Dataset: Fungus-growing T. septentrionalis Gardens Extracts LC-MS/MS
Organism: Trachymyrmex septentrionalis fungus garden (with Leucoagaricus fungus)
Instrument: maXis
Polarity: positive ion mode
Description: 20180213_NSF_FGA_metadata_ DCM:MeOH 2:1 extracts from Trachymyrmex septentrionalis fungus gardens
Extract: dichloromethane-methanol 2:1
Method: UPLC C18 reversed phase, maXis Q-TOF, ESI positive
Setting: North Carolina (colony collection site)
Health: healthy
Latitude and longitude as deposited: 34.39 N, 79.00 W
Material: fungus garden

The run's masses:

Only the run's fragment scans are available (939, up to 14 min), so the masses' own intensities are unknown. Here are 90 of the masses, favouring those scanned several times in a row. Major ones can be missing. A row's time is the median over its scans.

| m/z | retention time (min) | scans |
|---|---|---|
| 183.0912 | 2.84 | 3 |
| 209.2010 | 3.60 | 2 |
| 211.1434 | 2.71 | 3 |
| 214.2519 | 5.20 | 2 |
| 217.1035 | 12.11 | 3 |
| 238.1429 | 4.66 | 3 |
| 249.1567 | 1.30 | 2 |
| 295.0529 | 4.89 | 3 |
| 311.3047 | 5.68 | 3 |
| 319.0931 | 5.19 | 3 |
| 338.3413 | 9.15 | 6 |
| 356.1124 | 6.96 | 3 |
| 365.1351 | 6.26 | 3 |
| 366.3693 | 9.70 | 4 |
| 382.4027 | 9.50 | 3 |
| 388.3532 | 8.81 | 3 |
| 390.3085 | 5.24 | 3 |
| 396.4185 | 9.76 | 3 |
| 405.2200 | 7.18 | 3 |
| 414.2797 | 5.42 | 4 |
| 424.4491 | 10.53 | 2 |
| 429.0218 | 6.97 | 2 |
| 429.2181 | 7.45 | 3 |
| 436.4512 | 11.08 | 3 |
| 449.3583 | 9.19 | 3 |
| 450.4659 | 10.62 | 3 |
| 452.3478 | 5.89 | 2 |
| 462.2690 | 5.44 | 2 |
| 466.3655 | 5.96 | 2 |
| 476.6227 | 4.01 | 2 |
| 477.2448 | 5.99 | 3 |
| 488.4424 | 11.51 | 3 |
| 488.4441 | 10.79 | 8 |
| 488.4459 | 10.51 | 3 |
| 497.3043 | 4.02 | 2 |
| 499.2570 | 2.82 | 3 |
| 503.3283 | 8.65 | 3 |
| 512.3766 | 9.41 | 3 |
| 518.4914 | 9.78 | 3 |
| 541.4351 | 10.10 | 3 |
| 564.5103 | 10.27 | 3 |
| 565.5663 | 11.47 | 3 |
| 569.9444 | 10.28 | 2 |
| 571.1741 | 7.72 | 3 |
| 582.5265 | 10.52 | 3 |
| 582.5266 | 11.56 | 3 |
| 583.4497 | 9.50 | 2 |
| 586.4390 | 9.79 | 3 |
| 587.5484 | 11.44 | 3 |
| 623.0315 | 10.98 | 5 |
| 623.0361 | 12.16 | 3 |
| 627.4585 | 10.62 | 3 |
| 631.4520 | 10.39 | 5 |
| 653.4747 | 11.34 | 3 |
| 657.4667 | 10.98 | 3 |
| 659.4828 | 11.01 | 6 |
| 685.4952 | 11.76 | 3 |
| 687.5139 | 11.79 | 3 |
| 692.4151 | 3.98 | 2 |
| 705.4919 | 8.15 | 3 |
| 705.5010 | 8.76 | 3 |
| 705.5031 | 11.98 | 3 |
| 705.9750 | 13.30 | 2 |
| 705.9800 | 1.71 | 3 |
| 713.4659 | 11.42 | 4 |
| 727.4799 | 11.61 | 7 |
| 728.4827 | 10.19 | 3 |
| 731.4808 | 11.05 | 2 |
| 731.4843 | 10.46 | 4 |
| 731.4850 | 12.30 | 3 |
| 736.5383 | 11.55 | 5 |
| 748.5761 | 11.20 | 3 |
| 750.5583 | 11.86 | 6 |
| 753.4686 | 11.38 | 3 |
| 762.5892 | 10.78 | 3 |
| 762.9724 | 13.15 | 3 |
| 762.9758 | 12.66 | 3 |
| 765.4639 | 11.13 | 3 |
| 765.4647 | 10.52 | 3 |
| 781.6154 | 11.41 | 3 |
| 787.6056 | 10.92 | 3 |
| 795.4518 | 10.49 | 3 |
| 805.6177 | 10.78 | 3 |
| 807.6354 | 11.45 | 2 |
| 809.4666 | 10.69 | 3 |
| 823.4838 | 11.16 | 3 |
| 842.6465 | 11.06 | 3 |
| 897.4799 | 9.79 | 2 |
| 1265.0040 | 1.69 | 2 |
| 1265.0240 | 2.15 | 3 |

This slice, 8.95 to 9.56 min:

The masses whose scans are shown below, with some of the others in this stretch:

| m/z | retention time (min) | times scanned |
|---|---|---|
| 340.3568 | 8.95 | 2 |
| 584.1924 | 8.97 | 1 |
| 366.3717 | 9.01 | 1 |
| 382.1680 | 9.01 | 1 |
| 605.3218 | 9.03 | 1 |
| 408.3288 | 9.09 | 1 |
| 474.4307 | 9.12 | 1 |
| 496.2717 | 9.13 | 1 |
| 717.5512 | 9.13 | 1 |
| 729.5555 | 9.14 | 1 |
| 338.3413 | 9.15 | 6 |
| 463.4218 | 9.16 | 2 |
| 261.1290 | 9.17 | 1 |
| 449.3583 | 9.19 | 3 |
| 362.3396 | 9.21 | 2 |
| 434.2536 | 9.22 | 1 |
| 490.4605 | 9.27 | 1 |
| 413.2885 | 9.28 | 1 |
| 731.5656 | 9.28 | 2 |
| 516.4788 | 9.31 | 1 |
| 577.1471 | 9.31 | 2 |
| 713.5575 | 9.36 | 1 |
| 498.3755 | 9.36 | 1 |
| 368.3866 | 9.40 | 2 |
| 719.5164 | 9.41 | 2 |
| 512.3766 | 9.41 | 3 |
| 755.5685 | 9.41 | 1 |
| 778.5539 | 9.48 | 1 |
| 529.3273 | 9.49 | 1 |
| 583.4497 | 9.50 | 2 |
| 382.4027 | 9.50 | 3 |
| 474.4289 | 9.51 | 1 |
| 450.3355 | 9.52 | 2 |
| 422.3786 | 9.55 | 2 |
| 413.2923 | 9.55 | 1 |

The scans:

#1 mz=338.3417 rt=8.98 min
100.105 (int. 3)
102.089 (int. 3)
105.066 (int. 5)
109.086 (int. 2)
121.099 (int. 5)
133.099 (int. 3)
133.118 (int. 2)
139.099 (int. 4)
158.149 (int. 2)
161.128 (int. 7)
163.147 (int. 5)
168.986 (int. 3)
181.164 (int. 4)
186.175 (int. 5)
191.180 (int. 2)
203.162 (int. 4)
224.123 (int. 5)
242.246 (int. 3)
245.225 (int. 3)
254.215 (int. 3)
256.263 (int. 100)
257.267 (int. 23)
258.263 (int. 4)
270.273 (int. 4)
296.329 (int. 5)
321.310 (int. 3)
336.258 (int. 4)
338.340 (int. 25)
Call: C22H44NO+; most likely C22H43NO as [M+H]+. No structure assigned. Estimated probability 0.84.
Fragment ions:
  m/z 338.340 precursor
  m/z 256.263 C16H34NO+
  m/z 163.147 C12H19+

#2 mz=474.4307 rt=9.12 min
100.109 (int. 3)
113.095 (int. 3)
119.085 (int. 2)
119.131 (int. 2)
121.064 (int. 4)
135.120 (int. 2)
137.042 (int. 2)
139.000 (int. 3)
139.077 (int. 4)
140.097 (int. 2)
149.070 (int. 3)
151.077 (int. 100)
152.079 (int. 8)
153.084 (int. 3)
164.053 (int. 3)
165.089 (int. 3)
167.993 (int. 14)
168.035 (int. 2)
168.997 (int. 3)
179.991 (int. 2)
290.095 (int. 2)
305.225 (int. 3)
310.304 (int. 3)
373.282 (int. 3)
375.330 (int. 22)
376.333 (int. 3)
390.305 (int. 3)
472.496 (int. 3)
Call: Tentative composition C31H56NO2+. Estimated probability 0.69.
Fragment ions:
  m/z 151.077 C9H11O2+

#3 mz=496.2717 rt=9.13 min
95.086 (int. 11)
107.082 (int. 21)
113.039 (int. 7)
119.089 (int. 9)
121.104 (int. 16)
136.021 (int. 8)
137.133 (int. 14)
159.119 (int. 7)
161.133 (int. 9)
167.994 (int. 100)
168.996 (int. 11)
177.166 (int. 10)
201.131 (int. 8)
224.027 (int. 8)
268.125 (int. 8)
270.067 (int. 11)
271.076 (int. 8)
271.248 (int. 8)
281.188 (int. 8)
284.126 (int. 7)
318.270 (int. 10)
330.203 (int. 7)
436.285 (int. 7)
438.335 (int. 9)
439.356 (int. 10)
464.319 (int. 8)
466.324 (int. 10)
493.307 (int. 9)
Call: Tentative composition C26H42NO6S+. Estimated probability 0.55.
Fragment ions:
  m/z 281.188 C20H25O+
  m/z 201.131 C11H21OS+
  m/z 161.133 C12H17+
  m/z 159.119 C9H19S+
  m/z 137.133 C10H17+
  m/z 136.021 C7H6NS+
  m/z 119.089 C6H15S+
  m/z 113.039 C9H5+
  m/z 95.086 C7H11+

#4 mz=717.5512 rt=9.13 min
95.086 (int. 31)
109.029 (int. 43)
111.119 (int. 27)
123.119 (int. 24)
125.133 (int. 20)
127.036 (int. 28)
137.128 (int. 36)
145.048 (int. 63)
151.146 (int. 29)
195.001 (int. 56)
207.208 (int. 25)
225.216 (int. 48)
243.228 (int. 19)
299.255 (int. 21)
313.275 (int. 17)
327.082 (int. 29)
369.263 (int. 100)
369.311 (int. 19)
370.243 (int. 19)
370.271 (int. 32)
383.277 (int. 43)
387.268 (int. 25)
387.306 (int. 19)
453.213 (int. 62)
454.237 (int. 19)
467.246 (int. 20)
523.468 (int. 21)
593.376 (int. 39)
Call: Fragments with one fitting formula: 125.133 C9H17+, 95.086 C7H11+.

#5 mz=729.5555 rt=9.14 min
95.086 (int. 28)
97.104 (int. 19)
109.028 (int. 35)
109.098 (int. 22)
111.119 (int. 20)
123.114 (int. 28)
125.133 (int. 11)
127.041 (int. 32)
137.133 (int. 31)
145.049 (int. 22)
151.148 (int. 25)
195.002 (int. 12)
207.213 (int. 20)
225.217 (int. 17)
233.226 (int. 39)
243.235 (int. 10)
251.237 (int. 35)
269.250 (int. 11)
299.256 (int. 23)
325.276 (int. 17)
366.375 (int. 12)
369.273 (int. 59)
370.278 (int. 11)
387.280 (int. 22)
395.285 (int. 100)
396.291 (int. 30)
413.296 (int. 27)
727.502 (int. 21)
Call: Fragments with one fitting formula: 151.148 C11H19+, 137.133 C10H17+, 125.133 C9H17+, 95.086 C7H11+.

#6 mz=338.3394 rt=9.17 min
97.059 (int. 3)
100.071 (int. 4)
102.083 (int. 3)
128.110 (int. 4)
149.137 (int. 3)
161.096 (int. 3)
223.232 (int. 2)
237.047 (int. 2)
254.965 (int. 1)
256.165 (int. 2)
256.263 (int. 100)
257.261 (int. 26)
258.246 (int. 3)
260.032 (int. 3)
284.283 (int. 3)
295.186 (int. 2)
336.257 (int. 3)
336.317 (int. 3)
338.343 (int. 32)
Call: C22H44NO+; most likely C22H43NO as [M+H]+. No structure assigned. A better scan would help confirm this. Estimated probability 0.87.
Fragment ions:
  m/z 338.343 precursor
  m/z 256.263 C16H34NO+
Ranked candidates for C22H43NO [M+H]+:
  31% N-cyclohexylhexadecanamide, CCCCCCCCCCCCCCCC(=O)NC1CCCCC1
  69% not listed

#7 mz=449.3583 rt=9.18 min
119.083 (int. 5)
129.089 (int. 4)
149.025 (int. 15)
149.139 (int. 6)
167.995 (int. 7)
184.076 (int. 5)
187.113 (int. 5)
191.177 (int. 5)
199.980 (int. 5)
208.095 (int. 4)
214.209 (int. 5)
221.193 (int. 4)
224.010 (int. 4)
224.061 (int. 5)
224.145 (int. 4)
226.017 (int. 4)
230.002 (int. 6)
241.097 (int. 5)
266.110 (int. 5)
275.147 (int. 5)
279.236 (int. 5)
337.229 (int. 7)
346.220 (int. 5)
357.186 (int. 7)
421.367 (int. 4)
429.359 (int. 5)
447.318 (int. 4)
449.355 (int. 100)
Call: Fragments with one fitting formula: 149.139 C5H17N4O+.

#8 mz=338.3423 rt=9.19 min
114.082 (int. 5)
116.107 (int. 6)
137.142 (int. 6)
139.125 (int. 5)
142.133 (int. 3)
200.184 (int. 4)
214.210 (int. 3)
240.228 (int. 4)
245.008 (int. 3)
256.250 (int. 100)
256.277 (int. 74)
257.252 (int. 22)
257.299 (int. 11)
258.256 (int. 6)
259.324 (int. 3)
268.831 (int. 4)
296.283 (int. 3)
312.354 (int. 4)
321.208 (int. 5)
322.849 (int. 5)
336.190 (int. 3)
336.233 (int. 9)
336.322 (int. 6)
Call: Tentative composition C22H44NO+. A better scan would help confirm this. Much of the strong signal is not assigned to this ion.

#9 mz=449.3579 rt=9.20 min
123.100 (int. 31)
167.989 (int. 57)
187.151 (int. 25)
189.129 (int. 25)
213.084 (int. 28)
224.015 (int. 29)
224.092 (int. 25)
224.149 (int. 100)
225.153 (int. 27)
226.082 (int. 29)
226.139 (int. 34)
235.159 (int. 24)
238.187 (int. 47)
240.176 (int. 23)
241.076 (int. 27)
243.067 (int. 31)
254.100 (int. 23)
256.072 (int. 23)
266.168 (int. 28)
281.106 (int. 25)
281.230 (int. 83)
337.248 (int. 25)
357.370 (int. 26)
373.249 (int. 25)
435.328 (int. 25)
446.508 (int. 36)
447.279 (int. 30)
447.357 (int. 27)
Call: Tentative composition C26H50NaO4+. Another ion of the same compound would help confirm this. Much of the strong signal is not assigned to this ion.

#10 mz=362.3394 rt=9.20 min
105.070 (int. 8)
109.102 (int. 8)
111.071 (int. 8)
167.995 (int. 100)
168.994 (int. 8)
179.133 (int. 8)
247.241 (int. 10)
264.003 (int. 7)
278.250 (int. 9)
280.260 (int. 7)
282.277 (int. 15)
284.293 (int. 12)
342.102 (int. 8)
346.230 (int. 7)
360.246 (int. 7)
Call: Tentative composition C22H45NNaO+. Another ion of the same compound would help confirm this. Much of the strong signal is not assigned to this ion.

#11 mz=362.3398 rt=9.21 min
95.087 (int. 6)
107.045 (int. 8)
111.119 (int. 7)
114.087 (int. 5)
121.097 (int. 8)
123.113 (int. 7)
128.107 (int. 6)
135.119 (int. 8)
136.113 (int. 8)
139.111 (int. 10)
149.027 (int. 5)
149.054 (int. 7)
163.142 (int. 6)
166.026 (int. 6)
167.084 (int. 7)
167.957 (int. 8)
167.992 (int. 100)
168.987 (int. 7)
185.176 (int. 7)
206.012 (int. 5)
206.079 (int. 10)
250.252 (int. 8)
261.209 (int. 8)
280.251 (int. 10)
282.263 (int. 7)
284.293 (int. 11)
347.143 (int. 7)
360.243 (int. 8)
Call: Neutral losses: C6H6 to 284.293. Fragments with one fitting formula: 136.113 C9H14N+.

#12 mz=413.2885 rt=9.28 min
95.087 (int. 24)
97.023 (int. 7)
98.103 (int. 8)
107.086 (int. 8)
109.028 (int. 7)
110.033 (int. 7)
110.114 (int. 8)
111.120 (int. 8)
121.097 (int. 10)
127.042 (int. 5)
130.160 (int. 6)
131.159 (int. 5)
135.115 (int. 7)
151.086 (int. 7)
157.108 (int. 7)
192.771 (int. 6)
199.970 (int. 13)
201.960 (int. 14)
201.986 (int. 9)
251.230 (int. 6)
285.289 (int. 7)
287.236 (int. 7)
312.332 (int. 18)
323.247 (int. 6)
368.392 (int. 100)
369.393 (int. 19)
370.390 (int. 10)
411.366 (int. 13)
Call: Fragments with one fitting formula: 130.160 C8H20N+, 121.097 C4H13N2O2+, 107.086 C8H11+.

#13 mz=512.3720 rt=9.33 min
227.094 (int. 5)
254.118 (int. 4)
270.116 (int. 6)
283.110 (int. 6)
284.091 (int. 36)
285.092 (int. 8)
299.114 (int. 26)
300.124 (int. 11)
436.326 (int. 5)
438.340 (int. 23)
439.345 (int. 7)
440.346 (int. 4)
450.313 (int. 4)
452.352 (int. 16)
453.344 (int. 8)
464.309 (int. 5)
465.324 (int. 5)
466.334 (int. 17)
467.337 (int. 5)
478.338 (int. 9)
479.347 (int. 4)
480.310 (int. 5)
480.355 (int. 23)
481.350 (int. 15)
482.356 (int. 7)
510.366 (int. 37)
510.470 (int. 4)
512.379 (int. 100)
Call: Neutral losses: C2H6O to 466.334, C2H4O2 to 452.352.

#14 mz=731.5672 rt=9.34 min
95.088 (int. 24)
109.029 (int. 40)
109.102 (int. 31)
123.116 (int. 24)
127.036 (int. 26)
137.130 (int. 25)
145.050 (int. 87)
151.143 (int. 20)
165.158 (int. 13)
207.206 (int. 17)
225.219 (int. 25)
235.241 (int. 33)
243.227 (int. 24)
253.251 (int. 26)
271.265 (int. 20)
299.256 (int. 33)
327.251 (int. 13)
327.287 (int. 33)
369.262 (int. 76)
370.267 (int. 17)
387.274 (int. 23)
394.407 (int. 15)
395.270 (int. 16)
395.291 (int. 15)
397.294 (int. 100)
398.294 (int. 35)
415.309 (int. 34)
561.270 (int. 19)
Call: Tentative composition C41H79O10+. Estimated probability 0.79.
Fragment ions:
  m/z 397.294 C23H41O5+
  m/z 395.270 C30H35+
  m/z 387.274 C21H39O6+
  m/z 369.262 C21H37O5+
  m/z 327.251 C19H35O4+
  m/z 299.256 C18H35O3+
  m/z 271.265 C17H35O2+
  m/z 253.251 C17H33O+
  m/z 235.241 C17H31+
  m/z 145.050 C6H9O4+
  m/z 123.116 C9H15+
  m/z 109.102 C8H13+
  m/z 109.029 C6H5O2+

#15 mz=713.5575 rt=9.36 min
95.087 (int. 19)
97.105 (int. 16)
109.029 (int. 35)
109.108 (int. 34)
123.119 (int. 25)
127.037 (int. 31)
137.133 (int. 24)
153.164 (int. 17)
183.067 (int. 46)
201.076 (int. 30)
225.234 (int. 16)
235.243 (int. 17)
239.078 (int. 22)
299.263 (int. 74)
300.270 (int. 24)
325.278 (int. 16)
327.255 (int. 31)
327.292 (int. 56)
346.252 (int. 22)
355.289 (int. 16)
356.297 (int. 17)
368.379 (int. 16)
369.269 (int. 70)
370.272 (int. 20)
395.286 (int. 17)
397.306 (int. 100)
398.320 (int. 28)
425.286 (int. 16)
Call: Tentative composition C41H77O9+. Another ion of the same compound would help confirm this. Much of the strong signal is not assigned to this ion.

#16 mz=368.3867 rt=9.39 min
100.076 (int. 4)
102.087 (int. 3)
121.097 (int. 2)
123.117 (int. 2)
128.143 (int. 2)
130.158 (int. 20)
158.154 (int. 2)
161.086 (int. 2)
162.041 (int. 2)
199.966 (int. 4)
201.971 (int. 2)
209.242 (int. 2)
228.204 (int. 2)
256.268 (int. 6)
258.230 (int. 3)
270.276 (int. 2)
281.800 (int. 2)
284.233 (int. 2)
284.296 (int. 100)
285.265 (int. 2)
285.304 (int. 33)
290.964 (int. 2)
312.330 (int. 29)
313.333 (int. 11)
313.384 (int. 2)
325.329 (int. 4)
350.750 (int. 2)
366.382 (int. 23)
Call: Tentative formulas, best first: C24H50NO+ 0.43.

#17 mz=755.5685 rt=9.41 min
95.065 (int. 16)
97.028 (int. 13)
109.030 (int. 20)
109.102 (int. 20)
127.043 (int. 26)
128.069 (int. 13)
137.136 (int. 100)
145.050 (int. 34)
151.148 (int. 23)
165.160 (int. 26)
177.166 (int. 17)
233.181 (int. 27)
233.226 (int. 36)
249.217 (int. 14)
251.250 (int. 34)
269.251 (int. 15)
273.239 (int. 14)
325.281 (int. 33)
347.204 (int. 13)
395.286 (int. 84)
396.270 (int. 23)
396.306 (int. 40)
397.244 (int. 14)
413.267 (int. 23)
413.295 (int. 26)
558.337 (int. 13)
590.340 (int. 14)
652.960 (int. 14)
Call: Fragments with one fitting formula: 109.102 C8H13+.

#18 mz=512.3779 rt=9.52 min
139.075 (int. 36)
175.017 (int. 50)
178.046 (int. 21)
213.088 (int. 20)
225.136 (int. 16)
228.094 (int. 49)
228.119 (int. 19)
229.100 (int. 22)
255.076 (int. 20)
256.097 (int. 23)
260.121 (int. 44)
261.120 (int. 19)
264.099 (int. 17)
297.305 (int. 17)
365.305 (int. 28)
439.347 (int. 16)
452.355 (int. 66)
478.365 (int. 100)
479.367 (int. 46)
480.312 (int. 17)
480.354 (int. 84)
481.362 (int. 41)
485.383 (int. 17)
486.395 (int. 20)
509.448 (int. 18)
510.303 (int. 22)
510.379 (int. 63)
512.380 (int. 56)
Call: Neutral losses: CH4O to 480.354, C2H4O2 to 452.355.

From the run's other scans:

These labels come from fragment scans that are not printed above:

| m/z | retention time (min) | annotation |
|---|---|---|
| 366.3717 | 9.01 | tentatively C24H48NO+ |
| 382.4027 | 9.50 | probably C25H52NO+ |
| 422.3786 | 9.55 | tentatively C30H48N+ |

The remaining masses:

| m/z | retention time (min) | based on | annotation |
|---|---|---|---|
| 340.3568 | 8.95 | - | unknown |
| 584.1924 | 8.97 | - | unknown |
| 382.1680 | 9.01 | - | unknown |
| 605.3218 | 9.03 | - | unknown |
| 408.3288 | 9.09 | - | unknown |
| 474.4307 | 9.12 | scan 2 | tentatively C31H56NO2+ |
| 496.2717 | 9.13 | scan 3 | tentatively C26H42NO6S+ |
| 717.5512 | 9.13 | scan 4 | unknown |
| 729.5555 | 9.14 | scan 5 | unknown |
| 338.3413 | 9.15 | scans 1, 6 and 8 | probably C22H43NO [M+H]+ |
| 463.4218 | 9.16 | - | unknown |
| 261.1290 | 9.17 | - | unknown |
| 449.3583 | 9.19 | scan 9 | tentatively C26H50NaO4+ (the spectrum may be mixed) |
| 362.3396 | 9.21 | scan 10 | tentatively C22H45NNaO+ (the spectrum may be mixed) |
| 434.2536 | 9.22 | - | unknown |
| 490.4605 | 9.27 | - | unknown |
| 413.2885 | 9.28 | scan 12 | unknown |
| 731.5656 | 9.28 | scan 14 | tentatively C41H79O10+ |
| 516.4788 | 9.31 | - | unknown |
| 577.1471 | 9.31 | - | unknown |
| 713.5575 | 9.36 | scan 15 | tentatively C41H77O9+ (the spectrum may be mixed) |
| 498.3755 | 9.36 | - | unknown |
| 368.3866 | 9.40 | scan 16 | unknown |
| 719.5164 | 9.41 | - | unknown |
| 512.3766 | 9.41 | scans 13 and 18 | unknown |
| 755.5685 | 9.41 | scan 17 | unknown |
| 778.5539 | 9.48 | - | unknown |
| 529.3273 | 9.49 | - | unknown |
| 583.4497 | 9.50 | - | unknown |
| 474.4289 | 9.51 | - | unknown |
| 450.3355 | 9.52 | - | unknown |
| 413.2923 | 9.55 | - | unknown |